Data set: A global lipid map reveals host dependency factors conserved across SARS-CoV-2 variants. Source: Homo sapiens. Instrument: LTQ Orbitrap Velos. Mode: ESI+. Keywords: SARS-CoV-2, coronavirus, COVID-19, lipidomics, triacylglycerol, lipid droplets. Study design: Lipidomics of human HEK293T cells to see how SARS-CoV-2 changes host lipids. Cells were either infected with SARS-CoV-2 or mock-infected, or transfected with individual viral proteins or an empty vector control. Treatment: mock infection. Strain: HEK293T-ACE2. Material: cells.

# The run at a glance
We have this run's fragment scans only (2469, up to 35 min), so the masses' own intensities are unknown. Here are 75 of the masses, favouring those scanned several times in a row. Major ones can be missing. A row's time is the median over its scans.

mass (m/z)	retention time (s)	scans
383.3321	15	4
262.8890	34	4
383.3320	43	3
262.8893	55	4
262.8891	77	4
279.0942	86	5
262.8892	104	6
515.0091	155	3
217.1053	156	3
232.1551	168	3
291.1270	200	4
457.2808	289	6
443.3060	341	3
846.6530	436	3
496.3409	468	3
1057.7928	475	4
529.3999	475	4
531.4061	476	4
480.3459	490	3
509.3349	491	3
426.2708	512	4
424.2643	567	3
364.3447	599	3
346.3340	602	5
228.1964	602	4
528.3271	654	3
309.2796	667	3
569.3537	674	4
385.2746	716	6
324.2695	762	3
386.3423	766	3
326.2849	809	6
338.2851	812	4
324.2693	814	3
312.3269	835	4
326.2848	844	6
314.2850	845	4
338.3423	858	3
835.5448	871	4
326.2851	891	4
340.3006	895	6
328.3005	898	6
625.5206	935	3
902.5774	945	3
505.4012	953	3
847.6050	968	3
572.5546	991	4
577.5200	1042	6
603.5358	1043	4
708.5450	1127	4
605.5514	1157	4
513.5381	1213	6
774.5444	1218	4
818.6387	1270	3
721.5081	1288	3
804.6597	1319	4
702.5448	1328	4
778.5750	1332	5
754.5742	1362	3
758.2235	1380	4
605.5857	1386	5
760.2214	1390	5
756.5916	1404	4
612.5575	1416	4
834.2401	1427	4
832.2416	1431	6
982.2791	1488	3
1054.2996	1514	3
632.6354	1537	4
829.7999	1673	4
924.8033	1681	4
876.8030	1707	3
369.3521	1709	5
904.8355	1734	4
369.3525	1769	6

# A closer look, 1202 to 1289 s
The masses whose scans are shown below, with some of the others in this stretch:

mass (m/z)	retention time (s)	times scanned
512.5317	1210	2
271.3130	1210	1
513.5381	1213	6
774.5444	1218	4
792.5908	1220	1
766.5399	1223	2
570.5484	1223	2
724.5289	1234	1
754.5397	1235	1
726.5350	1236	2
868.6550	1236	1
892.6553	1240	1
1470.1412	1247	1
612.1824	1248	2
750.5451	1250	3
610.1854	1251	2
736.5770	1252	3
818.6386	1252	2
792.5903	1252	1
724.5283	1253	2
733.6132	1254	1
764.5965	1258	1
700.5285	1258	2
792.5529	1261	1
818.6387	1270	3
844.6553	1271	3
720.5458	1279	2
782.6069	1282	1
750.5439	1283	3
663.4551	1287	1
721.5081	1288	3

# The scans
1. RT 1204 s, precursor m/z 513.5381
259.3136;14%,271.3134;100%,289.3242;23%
Likely inorganic or metal-containing ion. A better scan would help confirm this. (p = 0.78)

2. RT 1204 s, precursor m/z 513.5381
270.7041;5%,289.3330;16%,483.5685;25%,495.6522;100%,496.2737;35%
Likely inorganic or metal-containing ion. A better scan would help confirm this. (p = 0.78)

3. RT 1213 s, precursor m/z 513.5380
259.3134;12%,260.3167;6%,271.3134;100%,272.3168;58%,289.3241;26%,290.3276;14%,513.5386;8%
Likely inorganic or metal-containing ion. A better scan would help confirm this. (p = 0.78)

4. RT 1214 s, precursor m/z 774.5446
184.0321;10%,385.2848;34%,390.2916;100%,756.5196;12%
Composition C45H77NO7P+; not identified further. (p = 0.97) Likely class: Glycerophospholipids. A better scan would help confirm this.

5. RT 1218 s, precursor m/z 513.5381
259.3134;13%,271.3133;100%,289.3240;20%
Likely inorganic or metal-containing ion. A better scan would help confirm this. (p = 0.78)

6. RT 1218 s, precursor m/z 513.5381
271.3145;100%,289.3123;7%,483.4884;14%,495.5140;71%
Likely inorganic or metal-containing ion. A better scan would help confirm this. (p = 0.78)

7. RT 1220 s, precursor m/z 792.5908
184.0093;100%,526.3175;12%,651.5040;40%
Best ion formula, uncertain: C46H83NO7P+. A better scan would help confirm this. Much of the strong signal is not assigned to this ion.

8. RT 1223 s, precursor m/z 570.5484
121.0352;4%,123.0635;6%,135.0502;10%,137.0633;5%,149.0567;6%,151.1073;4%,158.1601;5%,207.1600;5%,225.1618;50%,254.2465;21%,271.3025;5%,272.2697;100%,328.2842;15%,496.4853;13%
Best ion formula, uncertain: C35H72NO4+. A better scan would help confirm this.

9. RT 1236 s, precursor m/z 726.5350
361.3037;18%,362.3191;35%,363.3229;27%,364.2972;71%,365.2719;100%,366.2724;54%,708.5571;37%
Best ion formula, uncertain: C41H75NO7P+. What was isolated is the M+2 isotope of that ion. (p = 0.52)

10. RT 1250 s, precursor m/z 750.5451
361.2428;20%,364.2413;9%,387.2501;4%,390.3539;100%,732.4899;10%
Best ion formula, uncertain: C43H77NO7P+. A better scan would help confirm this. Much of the strong signal is not assigned to this ion.

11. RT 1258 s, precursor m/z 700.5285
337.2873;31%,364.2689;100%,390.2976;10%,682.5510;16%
Best ion formula, uncertain: C39H75NO7P+.

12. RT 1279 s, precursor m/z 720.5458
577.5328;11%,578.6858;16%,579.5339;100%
Best ion formula, uncertain: C39H77NO8P+. What was isolated is the M+2 isotope of that ion.

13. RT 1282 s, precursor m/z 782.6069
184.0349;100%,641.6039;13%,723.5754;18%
Best ion formula, uncertain: C45H85NO7P+.

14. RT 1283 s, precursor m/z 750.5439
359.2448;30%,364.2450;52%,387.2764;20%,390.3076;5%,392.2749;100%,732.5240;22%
Best ion formula, uncertain: C43H77NO7P+. A better scan would help confirm this.

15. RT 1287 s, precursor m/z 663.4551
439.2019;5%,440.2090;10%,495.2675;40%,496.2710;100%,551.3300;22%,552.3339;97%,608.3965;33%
Likely Tris(2,4-di-tert-butylphenyl)phosphate, CC(C)(C)c1ccc(OP(=O)(Oc2ccc(C(C)(C)C)cc2C(C)(C)C)Oc2ccc(C(C)(C)C)cc2C(C)(C)C)c(C(C)(C)C)c1 (C42H63O4P, [M+H]+).

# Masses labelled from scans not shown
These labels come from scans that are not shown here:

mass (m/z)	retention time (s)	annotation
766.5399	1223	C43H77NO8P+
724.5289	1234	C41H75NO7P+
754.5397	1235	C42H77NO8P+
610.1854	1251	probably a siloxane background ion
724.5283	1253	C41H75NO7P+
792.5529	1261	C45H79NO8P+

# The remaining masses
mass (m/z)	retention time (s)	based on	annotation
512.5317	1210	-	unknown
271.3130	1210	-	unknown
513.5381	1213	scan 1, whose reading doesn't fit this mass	unknown
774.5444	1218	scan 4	probably C45H77NO7P+
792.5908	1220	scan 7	tentatively C46H83NO7P+ (the spectrum may be mixed)
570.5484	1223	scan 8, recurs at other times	tentatively C35H72NO4+ (perhaps background, or a peak's tail)
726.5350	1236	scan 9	perhaps an isotope peak of C41H75NO7P+
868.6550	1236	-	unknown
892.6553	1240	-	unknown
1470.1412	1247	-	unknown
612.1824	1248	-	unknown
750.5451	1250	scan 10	tentatively C43H77NO7P+ (the spectrum may be mixed)
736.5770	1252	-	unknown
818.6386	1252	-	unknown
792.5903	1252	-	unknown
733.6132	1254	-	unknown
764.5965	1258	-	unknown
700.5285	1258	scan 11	tentatively C39H75NO7P+
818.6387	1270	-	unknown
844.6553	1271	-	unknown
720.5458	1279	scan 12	perhaps an isotope peak of C39H77NO8P+
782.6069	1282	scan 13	tentatively C45H85NO7P+
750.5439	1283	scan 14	tentatively C43H77NO7P+
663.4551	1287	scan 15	likely Tris(2,4-di-tert-butylphenyl)phosphate, C42H63O4P [M+H]+, usually a lab contaminant
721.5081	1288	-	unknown